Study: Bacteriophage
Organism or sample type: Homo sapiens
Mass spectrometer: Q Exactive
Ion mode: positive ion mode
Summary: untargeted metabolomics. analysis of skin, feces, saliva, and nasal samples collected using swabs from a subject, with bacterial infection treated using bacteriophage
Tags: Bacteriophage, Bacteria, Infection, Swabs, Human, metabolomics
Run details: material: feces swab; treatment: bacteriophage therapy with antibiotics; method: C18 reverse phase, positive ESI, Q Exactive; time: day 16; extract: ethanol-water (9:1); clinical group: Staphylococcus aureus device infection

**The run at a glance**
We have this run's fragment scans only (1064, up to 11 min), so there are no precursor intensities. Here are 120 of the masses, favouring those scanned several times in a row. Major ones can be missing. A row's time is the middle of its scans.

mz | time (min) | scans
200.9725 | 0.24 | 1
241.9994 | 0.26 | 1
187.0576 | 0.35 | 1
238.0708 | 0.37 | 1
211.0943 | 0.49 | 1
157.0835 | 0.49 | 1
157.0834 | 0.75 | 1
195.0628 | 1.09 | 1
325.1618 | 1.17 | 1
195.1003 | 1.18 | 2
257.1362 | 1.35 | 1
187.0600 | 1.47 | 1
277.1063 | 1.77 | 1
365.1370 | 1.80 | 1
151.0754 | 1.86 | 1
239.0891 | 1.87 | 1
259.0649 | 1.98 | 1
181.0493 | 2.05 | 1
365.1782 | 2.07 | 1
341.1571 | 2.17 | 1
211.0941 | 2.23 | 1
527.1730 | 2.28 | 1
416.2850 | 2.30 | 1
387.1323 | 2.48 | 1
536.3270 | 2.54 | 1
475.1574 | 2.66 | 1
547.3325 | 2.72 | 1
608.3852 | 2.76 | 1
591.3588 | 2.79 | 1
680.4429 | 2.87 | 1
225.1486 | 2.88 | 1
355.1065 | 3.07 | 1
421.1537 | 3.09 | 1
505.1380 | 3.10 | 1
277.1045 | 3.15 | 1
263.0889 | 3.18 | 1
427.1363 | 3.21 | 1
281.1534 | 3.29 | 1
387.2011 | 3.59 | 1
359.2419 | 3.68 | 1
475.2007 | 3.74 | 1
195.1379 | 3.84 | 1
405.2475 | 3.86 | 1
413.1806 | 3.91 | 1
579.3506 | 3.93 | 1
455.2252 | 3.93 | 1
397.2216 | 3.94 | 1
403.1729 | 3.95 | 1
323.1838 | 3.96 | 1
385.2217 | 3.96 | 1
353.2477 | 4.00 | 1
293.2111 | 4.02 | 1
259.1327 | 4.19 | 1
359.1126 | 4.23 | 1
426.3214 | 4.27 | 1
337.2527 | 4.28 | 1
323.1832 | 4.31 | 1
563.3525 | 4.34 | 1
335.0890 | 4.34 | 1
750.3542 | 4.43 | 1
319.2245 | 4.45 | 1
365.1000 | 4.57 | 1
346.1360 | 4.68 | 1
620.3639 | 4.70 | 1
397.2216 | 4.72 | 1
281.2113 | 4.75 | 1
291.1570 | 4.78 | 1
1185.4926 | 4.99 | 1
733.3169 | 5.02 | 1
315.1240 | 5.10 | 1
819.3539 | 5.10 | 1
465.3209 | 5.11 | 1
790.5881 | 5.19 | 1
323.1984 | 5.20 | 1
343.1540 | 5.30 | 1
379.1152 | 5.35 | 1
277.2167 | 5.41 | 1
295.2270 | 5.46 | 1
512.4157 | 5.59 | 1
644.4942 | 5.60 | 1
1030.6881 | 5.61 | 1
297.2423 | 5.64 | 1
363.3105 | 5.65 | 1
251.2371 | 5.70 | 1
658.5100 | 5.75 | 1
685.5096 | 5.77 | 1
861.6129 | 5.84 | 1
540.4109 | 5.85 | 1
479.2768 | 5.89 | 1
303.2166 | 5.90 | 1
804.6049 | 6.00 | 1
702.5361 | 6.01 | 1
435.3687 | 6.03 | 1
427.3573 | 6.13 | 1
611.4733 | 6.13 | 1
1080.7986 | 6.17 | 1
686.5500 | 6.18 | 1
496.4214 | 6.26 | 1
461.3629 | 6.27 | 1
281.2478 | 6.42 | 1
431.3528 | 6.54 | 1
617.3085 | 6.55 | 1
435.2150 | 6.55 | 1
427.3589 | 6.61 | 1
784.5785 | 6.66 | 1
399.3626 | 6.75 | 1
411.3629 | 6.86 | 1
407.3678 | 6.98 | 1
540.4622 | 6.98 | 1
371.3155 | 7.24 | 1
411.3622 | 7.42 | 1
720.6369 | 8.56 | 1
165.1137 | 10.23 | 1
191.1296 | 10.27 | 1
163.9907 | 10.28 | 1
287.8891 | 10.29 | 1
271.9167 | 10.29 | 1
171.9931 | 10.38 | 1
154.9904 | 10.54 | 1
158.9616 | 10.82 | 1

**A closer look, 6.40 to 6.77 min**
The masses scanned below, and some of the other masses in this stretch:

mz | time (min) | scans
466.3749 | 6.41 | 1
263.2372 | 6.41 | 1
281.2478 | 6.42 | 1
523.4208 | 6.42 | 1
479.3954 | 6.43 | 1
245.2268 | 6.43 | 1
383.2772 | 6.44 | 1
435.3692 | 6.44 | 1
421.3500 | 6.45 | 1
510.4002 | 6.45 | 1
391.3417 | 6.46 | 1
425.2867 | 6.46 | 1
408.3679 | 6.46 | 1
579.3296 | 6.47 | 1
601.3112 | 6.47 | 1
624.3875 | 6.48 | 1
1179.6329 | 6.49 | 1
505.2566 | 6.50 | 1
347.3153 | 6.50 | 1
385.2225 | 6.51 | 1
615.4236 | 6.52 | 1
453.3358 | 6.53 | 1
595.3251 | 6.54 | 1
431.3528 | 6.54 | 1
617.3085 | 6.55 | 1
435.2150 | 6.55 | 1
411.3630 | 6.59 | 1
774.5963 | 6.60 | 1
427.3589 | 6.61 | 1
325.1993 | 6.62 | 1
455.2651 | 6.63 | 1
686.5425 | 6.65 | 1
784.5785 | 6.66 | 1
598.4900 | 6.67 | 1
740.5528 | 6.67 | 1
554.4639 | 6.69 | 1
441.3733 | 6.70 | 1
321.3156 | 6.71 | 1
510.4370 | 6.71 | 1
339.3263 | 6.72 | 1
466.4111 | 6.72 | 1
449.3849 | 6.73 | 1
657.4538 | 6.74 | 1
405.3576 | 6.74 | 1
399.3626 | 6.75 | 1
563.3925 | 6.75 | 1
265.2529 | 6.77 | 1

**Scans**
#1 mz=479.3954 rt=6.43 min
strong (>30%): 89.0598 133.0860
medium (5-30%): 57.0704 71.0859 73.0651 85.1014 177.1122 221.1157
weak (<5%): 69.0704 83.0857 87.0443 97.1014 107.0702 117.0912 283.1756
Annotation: [M+H]+ of C26H54O7; a weak lead is 3,6,9,12,15,18-Hexaoxadotriacontan-1-ol, CCCCCCCCCCCCCCOCCOCCOCCOCCOCCOCCO or something close to it. Confidence 0.67. Likely class: Organooxygen compounds.
Annotated peaks: 85.1014: C6H13+; 83.0857: C6H11+; 73.0651: C4H9O+; 71.0859: C5H11+; 57.0704: C4H9+

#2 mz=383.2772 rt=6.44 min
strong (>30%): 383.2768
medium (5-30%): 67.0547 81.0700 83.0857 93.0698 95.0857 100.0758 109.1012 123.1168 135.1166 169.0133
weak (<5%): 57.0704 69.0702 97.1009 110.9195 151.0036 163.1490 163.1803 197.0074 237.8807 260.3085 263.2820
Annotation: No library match. No confident formula. Fragments with one fitting formula: 135.1166 C10H15+, 123.1168 C9H15+, 109.1012 C8H13+, 100.0758 C5H10NO+, 97.1009 C7H13+, 95.0857 C7H11+, 93.0698 C7H9+, 83.0857 C6H11+, 81.0700 C6H9+, 69.0702 C5H9+, 67.0547 C5H7+, 57.0704 C4H9+.

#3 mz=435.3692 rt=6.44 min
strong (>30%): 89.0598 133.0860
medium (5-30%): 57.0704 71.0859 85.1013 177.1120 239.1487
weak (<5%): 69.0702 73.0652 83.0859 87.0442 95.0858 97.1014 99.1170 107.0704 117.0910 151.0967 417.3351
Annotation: [M+H]+ of C24H50O6; a weak lead is CCCCCCCCCCCCCCOCCOCCOCCOCCOCCO or something close to it. Confidence 0.54. Likely class: Organooxygen compounds.
Annotated peaks: 239.1487: C10H23O6+; 85.1013: C6H13+; 83.0859: C6H11+; 73.0652: C4H9O+; 71.0859: C5H11+; 57.0704: C4H9+

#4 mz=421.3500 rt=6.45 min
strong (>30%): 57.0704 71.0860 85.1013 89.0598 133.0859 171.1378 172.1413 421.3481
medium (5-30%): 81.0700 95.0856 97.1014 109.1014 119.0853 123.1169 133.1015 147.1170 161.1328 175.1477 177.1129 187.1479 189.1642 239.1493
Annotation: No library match. No confident formula. Fragments with one fitting formula: 171.1378 C10H19O2+, 161.1328 C12H17+, 147.1170 C11H15+, 133.1015 C10H13+, 133.0859 C6H13O3+, 123.1169 C9H15+, 119.0853 C9H11+, 109.1014 C8H13+, 97.1014 C7H13+, 95.0856 C7H11+, 89.0598 C4H9O2+, 85.1013 C6H13+, 81.0700 C6H9+, 71.0860 C5H11+, 57.0704 C4H9+. Commonly read as 133.0859 (polyethylene glycol unit), 89.0598 (polyethylene glycol unit), though other structures fit.

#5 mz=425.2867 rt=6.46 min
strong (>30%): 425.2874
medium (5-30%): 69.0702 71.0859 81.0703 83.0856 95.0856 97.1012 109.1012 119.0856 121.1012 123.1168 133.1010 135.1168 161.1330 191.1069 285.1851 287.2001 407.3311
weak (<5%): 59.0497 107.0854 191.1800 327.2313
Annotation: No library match. No confident formula. Fragments with one fitting formula: 161.1330 C12H17+, 135.1168 C10H15+, 133.1010 C10H13+, 123.1168 C9H15+, 121.1012 C9H13+, 119.0856 C9H11+, 109.1012 C8H13+, 107.0854 C8H11+, 97.1012 C7H13+, 95.0856 C7H11+, 83.0856 C6H11+, 81.0703 C6H9+, 71.0859 C5H11+, 69.0702 C5H9+.

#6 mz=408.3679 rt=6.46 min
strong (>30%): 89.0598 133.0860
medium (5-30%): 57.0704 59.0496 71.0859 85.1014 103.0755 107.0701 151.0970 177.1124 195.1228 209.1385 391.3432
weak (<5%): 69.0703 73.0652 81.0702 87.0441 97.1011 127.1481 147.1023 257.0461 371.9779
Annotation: [M+NH4]+ of C22H46O5; a weak lead is 2-[2-[2-(2-tetradecoxyethoxy)ethoxy]ethoxy]ethanol, CCCCCCCCCCCCCCOCCOCCOCCOCCO or something close to it. Confidence 0.68. Likely class: Organooxygen compounds.
Annotated peaks: 391.3432: C22H47O5+; 209.1385: C9H21O5+; 195.1228: C8H19O5+; 151.0970: C6H15O4+; 107.0701: C4H11O3+; 103.0755: C5H11O2+; 97.1011: C7H13+; 85.1014: C6H13+; 71.0859: C5H11+; 59.0496: C3H7O+; 57.0704: C4H9+

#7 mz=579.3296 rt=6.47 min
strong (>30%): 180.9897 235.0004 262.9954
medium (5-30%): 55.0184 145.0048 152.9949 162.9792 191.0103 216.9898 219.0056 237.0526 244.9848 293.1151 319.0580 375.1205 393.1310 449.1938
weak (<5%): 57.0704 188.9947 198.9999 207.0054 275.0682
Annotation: Likely formula C28H51O10P ([M+H]+, ion C28H52O10P+). Confidence 0.86.
Annotated peaks: 449.1938: C20H34O9P+; 393.1310: C16H26O9P+; 293.1151: C12H22O6P+; 262.9954: C8H8O8P+; 244.9848: C8H6O7P+; 237.0526: C8H14O6P+; 235.0004: C7H8O7P+; 219.0056: C7H8O6P+; 216.9898: C7H6O6P+; 207.0054: C6H8O6P+; 191.0103: C6H8O5P+; 188.9947: C6H6O5P+; 180.9897: C4H6O6P+; 162.9792: C4H4O5P+; 152.9949: C3H6O5P+; 145.0048: C5H6O3P+; 57.0704: C4H9+; 55.0184: C3H3O+
Possible structures for C28H51O10P [M+H]+ (probability): CCCCOC(=O)CC(C(=O)OCCCC)P(=O)(OCCCC)C(CC(=O)OCCCC)C(=O)OCCCC (in silico), p=18%; other, p=82%

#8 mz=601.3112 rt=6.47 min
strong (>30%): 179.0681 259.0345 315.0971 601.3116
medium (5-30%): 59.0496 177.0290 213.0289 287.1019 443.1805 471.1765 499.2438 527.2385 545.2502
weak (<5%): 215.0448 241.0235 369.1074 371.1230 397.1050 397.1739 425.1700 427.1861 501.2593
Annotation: Comes out with scan 7, and together they fit one molecule, C28H51O10P, as [M+H]+ there and [M+Na]+ here. So this ion is probably C28H51NaO10P+.
Annotated peaks: 601.3116: C28H51NaO10P+ (precursor); 545.2502: C24H43NaO10P+; 527.2385: C24H41NaO9P+; 499.2438: C23H41NaO8P+; 471.1765: C20H33NaO9P+; 443.1805: C19H33NaO8P+; 425.1700: C19H31NaO7P+; 369.1074: C15H23NaO7P+; 315.0971: C12H21NaO6P+; 287.1019: C11H21NaO5P+; 259.0345: C8H13NaO6P+; 215.0448: C7H13NaO4P+; 213.0289: C7H11NaO4P+; 179.0681: C8H12NaO3+; 177.0290: C4H11NaO4P+; 59.0496: C3H7O+

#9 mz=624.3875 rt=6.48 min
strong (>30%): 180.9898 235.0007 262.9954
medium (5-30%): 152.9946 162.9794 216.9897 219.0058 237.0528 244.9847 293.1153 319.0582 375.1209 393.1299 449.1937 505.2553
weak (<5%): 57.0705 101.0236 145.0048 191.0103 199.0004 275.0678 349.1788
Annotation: Ion formula probably C30H59NO10P+. Confidence 0.67.
Annotated peaks: 319.0582: C12H16O8P+; 293.1153: C12H22O6P+; 262.9954: C8H8O8P+; 244.9847: C8H6O7P+; 237.0528: C8H14O6P+; 235.0007: C7H8O7P+; 219.0058: C7H8O6P+; 216.9897: C7H6O6P+; 199.0004: C4H8O7P+; 191.0103: C6H8O5P+; 180.9898: C4H6O6P+; 162.9794: C4H4O5P+; 152.9946: C3H6O5P+; 145.0048: C5H6O3P+; 101.0236: C4H5O3+; 57.0705: C4H9+

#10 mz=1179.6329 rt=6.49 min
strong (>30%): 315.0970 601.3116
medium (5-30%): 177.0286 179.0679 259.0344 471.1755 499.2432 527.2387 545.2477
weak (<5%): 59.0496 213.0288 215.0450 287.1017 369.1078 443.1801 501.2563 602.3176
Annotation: Appears at about the same time as scan 7, and the two masses fit one molecule, C28H51O10P, as [M+H]+ there and [2M+Na]+ here. The ion is then C56H102NaO20P2+.

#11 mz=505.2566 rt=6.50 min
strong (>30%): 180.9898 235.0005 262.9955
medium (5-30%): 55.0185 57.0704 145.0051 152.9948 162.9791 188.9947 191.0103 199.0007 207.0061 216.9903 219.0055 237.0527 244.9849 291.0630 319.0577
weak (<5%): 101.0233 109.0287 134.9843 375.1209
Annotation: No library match. Formula candidates: C24H42O9P+ 0.51. If right, neutral C24H41O9P, [M+H]+. If C24H42O9P+: assigned ions: 319.0577 C12H16O8P+, 291.0630 C11H16O7P+, 262.9955 C8H8O8P+, 244.9849 C8H6O7P+, 237.0527 C8H14O6P+, 235.0005 C7H8O7P+, 219.0055 C7H8O6P+, 216.9903 C7H6O6P+, 207.0061 C6H8O6P+, 199.0007 C4H8O7P+, 191.0103 C6H8O5P+, 188.9947 C6H6O5P+, 180.9898 C4H6O6P+, 162.9791 C4H4O5P+, 152.9948 C3H6O5P+, 145.0051 C5H6O3P+, 57.0704 C4H9+, 55.0185 C3H3O+.

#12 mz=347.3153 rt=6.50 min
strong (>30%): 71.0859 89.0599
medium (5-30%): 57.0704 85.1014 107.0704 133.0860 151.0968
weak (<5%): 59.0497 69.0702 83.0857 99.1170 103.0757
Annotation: Likely 2-[2-(2-tetradecoxyethoxy)ethoxy]ethanol, CCCCCCCCCCCCCCOCCOCCOCCO or a close isomer (C20H42O4, [M+H]+). Confidence 0.71. Likely class: Organooxygen compounds.
Annotated peaks: 151.0968: C6H15O4+; 107.0704: C4H11O3+; 85.1014: C6H13+; 71.0859: C5H11+; 57.0704: C4H9+

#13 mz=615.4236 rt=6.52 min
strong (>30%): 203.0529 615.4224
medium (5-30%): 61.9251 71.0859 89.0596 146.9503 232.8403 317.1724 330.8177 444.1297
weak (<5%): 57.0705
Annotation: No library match. Formula candidates: C35H60NaO7+ 0.36. Fragments with one fitting formula: 89.0596 C4H9O2+, 71.0859 C5H11+.

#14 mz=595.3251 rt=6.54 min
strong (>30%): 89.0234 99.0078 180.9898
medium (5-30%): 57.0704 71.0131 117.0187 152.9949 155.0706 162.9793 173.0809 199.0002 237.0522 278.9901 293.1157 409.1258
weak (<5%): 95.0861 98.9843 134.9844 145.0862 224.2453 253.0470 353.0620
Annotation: Ion formula probably C28H52O11P+. Confidence 0.65.
Annotated peaks: 409.1258: C16H26O10P+; 293.1157: C12H22O6P+; 278.9901: C8H8O9P+; 237.0522: C8H14O6P+; 199.0002: C4H8O7P+; 180.9898: C4H6O6P+; 173.0809: C8H13O4+; 162.9793: C4H4O5P+; 155.0706: C8H11O3+; 152.9949: C3H6O5P+; 145.0862: C7H13O3+; 117.0187: C4H5O4+; 99.0078: C4H3O3+; 89.0234: C3H5O3+; 71.0131: C3H3O2+; 57.0704: C4H9+

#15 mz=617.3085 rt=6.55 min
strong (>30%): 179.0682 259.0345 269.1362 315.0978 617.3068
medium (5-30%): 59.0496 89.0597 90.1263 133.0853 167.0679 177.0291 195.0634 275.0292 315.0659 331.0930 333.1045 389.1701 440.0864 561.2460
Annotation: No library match. No confident formula. Neutral losses: C4H8 to 561.2460. Fragments with one fitting formula: 89.0597 C4H9O2+, 59.0496 C3H7O+.

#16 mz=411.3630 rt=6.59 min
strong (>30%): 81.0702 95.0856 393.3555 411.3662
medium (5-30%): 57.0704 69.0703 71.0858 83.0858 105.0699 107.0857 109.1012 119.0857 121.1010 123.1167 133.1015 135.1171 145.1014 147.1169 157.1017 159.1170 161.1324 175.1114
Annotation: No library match. No confident formula. Fragments with one fitting formula: 161.1324 C12H17+, 159.1170 C12H15+, 157.1017 C12H13+, 147.1169 C11H15+, 145.1014 C11H13+, 135.1171 C10H15+, 133.1015 C10H13+, 123.1167 C9H15+, 121.1010 C9H13+, 119.0857 C9H11+, 109.1012 C8H13+, 107.0857 C8H11+, 105.0699 C8H9+, 95.0856 C7H11+, 83.0858 C6H11+, 81.0702 C6H9+, 71.0858 C5H11+, 69.0703 C5H9+, 57.0704 C4H9+.

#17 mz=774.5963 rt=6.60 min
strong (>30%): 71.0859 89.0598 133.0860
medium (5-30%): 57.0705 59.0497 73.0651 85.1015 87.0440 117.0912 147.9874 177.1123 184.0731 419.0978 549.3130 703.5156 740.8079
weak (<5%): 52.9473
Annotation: [M+NH4]+ of C39H80O13; a weak lead is CCCCCCCCCCCCCCCOCCOCCOCCOCCOCCOCCOCCOCCOCCOCCOCCOCCO or something close to it. Confidence 0.55. Likely class: Organooxygen compounds.
Annotated peaks: 177.1123: C8H17O4+; 133.0860: C6H13O3+; 117.0912: C6H13O2+; 89.0598: C4H9O2+; 87.0440: C4H7O2+; 85.1015: C6H13+; 73.0651: C4H9O+; 71.0859: C5H11+; 59.0497: C3H7O+; 57.0705: C4H9+

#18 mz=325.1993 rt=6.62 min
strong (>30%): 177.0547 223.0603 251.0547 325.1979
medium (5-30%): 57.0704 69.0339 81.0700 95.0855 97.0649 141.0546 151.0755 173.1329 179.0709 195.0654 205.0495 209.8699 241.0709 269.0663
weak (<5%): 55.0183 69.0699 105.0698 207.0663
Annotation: Ion formula probably C16H30NaO5+. The call may need more than this one scan.

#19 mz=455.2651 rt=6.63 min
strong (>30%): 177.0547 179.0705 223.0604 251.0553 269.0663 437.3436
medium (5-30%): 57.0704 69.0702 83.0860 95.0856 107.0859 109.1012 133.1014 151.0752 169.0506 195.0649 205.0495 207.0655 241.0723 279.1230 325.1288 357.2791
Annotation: Ion formula probably C24H39O8+. Confidence 0.50.
Annotated peaks: 325.1288: C16H21O7+; 279.1230: C15H19O5+; 269.0663: C12H13O7+; 223.0604: C11H11O5+; 207.0655: C11H11O4+; 205.0495: C11H9O4+; 195.0649: C10H11O4+; 179.0705: C10H11O3+; 177.0547: C10H9O3+; 169.0506: C8H9O4+; 151.0752: C9H11O2+; 133.1014: C10H13+; 109.1012: C8H13+; 107.0859: C8H11+; 95.0856: C7H11+; 83.0860: C6H11+; 69.0702: C5H9+; 57.0704: C4H9+

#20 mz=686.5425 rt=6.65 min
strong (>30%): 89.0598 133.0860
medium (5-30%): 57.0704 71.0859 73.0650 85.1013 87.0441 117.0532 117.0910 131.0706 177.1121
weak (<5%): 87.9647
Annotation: [M+NH4]+ of C35H72O11; a weak lead is CCCCCCCCCCCCCCCOCCOCCOCCOCCOCCOCCOCCOCCOCCOCCO or something close to it. Confidence 0.52. Likely class: Organooxygen compounds.
Annotated peaks: 177.1121: C8H17O4+; 133.0860: C6H13O3+; 131.0706: C6H11O3+; 117.0910: C6H13O2+; 89.0598: C4H9O2+; 87.0441: C4H7O2+; 85.1013: C6H13+; 73.0650: C4H9O+; 71.0859: C5H11+; 57.0704: C4H9+
Possible structures for C35H72O11 [M+NH4]+ (probability): CCCCCCCCCCCCCCCOCCOCCOCCOCCOCCOCCOCCOCCOCCOCCO, p=40%; other, p=60%

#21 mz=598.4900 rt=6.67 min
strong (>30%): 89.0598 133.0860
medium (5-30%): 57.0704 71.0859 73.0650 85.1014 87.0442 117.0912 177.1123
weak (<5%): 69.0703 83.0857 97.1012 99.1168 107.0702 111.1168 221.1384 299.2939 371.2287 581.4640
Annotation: [M+NH4]+ of C31H64O9; a weak lead is CCCCCCCCCCCCCCCOCCOCCOCCOCCOCCOCCOCCOCCO or something close to it. Confidence 0.65. Likely class: Organooxygen compounds.
Annotated peaks: 581.4640: C31H65O9+; 371.2287: C16H35O9+; 299.2939: C19H39O2+; 117.0912: C6H13O2+; 97.1012: C7H13+; 87.0442: C4H7O2+; 85.1014: C6H13+; 73.0650: C4H9O+; 71.0859: C5H11+; 57.0704: C4H9+

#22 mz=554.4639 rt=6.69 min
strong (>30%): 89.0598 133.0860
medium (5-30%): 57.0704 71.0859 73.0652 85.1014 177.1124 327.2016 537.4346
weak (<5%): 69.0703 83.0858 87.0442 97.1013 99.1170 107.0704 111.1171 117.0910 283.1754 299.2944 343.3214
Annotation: [M+NH4]+ of C29H60O8; a weak lead is CCCCCCCCCCCCCCCOCCOCCOCCOCCOCCOCCOCCO or something close to it. Confidence 0.65. Likely class: Organooxygen compounds.
Annotated peaks: 327.2016: C14H31O8+; 99.1170: C7H15+; 97.1013: C7H13+; 85.1014: C6H13+; 83.0858: C6H11+; 73.0652: C4H9O+; 71.0859: C5H11+; 57.0704: C4H9+

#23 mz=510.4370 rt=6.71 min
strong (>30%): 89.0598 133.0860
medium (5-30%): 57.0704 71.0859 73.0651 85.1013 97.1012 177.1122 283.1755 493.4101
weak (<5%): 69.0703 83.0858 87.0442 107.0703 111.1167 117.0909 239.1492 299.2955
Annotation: [M+NH4]+ of C27H56O7; a weak lead is CCCCCCCCCCCCCCCOCCOCCOCCOCCOCCOCCO or something close to it. Confidence 0.64. Likely class: Organooxygen compounds.
Annotated peaks: 493.4101: C27H57O7+; 283.1755: C12H27O7+; 97.1012: C7H13+; 85.1013: C6H13+; 73.0651: C4H9O+; 71.0859: C5H11+; 57.0704: C4H9+

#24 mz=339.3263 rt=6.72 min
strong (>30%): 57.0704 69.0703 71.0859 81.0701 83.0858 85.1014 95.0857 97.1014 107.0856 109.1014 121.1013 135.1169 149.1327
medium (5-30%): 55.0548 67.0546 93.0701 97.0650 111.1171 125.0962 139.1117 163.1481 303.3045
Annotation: Likely formula C22H44O3 ([M+H-H2O]+, ion C22H43O2+). Confidence 0.83.
Annotated peaks: 303.3045: C22H39+; 163.1481: C12H19+; 149.1327: C11H17+; 139.1117: C9H15O+; 135.1169: C10H15+; 125.0962: C8H13O+; 121.1013: C9H13+; 111.1171: C8H15+; 109.1014: C8H13+; 107.0856: C8H11+; 97.1014: C7H13+; 97.0650: C6H9O+; 95.0857: C7H11+; 93.0701: C7H9+; 85.1014: C6H13+; 83.0858: C6H11+; 81.0701: C6H9+; 71.0859: C5H11+; 69.0703: C5H9+; 67.0546: C5H7+; 57.0704: C4H9+; 55.0548: C4H7+

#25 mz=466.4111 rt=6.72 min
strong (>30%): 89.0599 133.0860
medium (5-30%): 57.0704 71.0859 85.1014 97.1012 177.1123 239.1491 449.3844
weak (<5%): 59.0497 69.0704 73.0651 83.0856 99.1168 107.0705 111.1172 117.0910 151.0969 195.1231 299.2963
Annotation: [M+NH4]+ of C25H52O6; a weak lead is CCCCCCCCCCCCCCCOCCOCCOCCOCCOCCO or something close to it. Confidence 0.55. Likely class: Organooxygen compounds.
Annotated peaks: 449.3844: C25H53O6+; 239.1491: C10H23O6+; 99.1168: C7H15+; 97.1012: C7H13+; 85.1014: C6H13+; 73.0651: C4H9O+; 71.0859: C5H11+; 57.0704: C4H9+

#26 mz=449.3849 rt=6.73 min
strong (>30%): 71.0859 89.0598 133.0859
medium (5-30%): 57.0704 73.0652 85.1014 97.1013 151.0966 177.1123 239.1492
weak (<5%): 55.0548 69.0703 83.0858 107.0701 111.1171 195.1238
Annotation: Elutes with scan 25, and the two masses fit one molecule, C25H52O6, as [M+NH4]+ there and [M+H]+ here. [M+H]+ of C25H52O6; a weak lead is CCCCCCCCCCCCCCCOCCOCCOCCOCCOCCO or something close to it. Confidence 0.63. Likely class: Organooxygen compounds.
Annotated peaks: 239.1492: C10H23O6+; 151.0966: C6H15O4+; 97.1013: C7H13+; 85.1014: C6H13+; 83.0858: C6H11+; 73.0652: C4H9O+; 71.0859: C5H11+; 69.0703: C5H9+; 57.0704: C4H9+

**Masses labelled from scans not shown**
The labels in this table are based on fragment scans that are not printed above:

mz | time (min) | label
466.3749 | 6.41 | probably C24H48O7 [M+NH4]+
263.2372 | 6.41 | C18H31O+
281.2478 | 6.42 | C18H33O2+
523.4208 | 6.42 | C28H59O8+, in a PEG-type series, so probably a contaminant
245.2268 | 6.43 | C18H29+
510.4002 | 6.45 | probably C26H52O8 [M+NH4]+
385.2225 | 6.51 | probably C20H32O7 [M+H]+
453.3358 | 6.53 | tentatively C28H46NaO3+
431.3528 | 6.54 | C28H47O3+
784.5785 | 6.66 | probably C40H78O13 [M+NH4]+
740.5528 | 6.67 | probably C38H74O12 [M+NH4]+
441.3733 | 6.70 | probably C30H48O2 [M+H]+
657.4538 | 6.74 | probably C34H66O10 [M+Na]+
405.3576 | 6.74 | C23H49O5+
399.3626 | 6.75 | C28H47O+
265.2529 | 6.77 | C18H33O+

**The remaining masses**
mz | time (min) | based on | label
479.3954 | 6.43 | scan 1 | tentatively 3,6,9,12,15,18-Hexaoxadotriacontan-1-ol or an isomer, C26H54O7 [M+H]+, usually a lab contaminant
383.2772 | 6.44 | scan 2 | unlabelled
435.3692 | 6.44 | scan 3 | tentatively CCCCCCCCCCCCCCOCCOCCOCCOCCOCCO or an isomer, C24H50O6 [M+H]+, usually a lab contaminant
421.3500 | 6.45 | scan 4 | unlabelled
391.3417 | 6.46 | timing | probably [M+H]+ of the molecule that gives 408.3679 (C22H46O5), usually a lab contaminant
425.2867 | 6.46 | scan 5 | unlabelled
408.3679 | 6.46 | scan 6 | tentatively 2-[2-[2-(2-tetradecoxyethoxy)ethoxy]ethoxy]ethanol or an isomer, C22H46O5 [M+NH4]+, usually a lab contaminant
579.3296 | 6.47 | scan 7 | probably C28H51O10P [M+H]+
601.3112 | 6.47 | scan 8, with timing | probably [M+Na]+ of the molecule that gives 579.3296 (C28H51O10P)
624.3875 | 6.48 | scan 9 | tentatively C30H59NO10P+
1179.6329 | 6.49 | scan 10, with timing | probably [2M+Na]+ of the molecule that gives 579.3296 (C28H51O10P)
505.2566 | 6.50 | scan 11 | unlabelled
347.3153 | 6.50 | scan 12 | likely 2-[2-(2-tetradecoxyethoxy)ethoxy]ethanol or an isomer, C20H42O4 [M+H]+, usually a lab contaminant
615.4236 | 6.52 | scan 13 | unlabelled
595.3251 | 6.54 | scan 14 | tentatively C28H52O11P+
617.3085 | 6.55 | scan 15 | unlabelled
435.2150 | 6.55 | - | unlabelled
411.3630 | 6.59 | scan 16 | unlabelled
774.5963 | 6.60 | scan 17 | tentatively CCCCCCCCCCCCCCCOCCOCCOCCOCCOCCOCCOCCOCCOCCOCCOCCOCCO or an isomer, C39H80O13 [M+NH4]+, usually a lab contaminant
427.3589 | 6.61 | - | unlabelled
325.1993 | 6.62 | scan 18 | tentatively C16H30NaO5+
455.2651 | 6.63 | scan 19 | tentatively C24H39O8+
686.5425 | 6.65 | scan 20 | tentatively CCCCCCCCCCCCCCCOCCOCCOCCOCCOCCOCCOCCOCCOCCOCCO or an isomer, C35H72O11 [M+NH4]+, usually a lab contaminant
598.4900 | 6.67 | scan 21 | tentatively CCCCCCCCCCCCCCCOCCOCCOCCOCCOCCOCCOCCOCCO or an isomer, C31H64O9 [M+NH4]+, usually a lab contaminant
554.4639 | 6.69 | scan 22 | tentatively CCCCCCCCCCCCCCCOCCOCCOCCOCCOCCOCCOCCO or an isomer, C29H60O8 [M+NH4]+, usually a lab contaminant
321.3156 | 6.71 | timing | probably [M+H-2H2O]+ of the molecule that gives 339.3263 (C22H44O3)
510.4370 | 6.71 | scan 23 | tentatively CCCCCCCCCCCCCCCOCCOCCOCCOCCOCCOCCO or an isomer, C27H56O7 [M+NH4]+, usually a lab contaminant
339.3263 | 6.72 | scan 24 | probably C22H44O3 [M+H-H2O]+
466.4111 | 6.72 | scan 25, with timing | probably [M+NH4]+ of the molecule that gives 449.3849 (tentatively CCCCCCCCCCCCCCCOCCOCCOCCOCCOCCO or an isomer), usually a lab contaminant
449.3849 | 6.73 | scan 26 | tentatively CCCCCCCCCCCCCCCOCCOCCOCCOCCOCCO or an isomer, C25H52O6 [M+H]+, usually a lab contaminant
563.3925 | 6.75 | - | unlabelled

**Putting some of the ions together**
- At 6.46 min, 2 masses probably come from one molecule, tentatively 2-[2-[2-(2-tetradecoxyethoxy)ethoxy]ethoxy]ethanol or an isomer (C22H46O5), usually a lab contaminant: 408.3679 [M+NH4]+ and 391.3417 [M+H]+.
- At 6.47 min, 3 masses probably come from one molecule, C28H51O10P: 579.3296 [M+H]+, 601.3112 [M+Na]+ and 1179.6329 [2M+Na]+.
- At 6.72 min, 2 masses probably come from one molecule, C22H44O3: 339.3263 [M+H-H2O]+ and 321.3156 [M+H-2H2O]+.
- At 6.73 min, 2 masses probably come from one molecule, tentatively CCCCCCCCCCCCCCCOCCOCCOCCOCCOCCO or an isomer (C25H52O6), usually a lab contaminant: 449.3849 [M+H]+ and 466.4111 [M+NH4]+.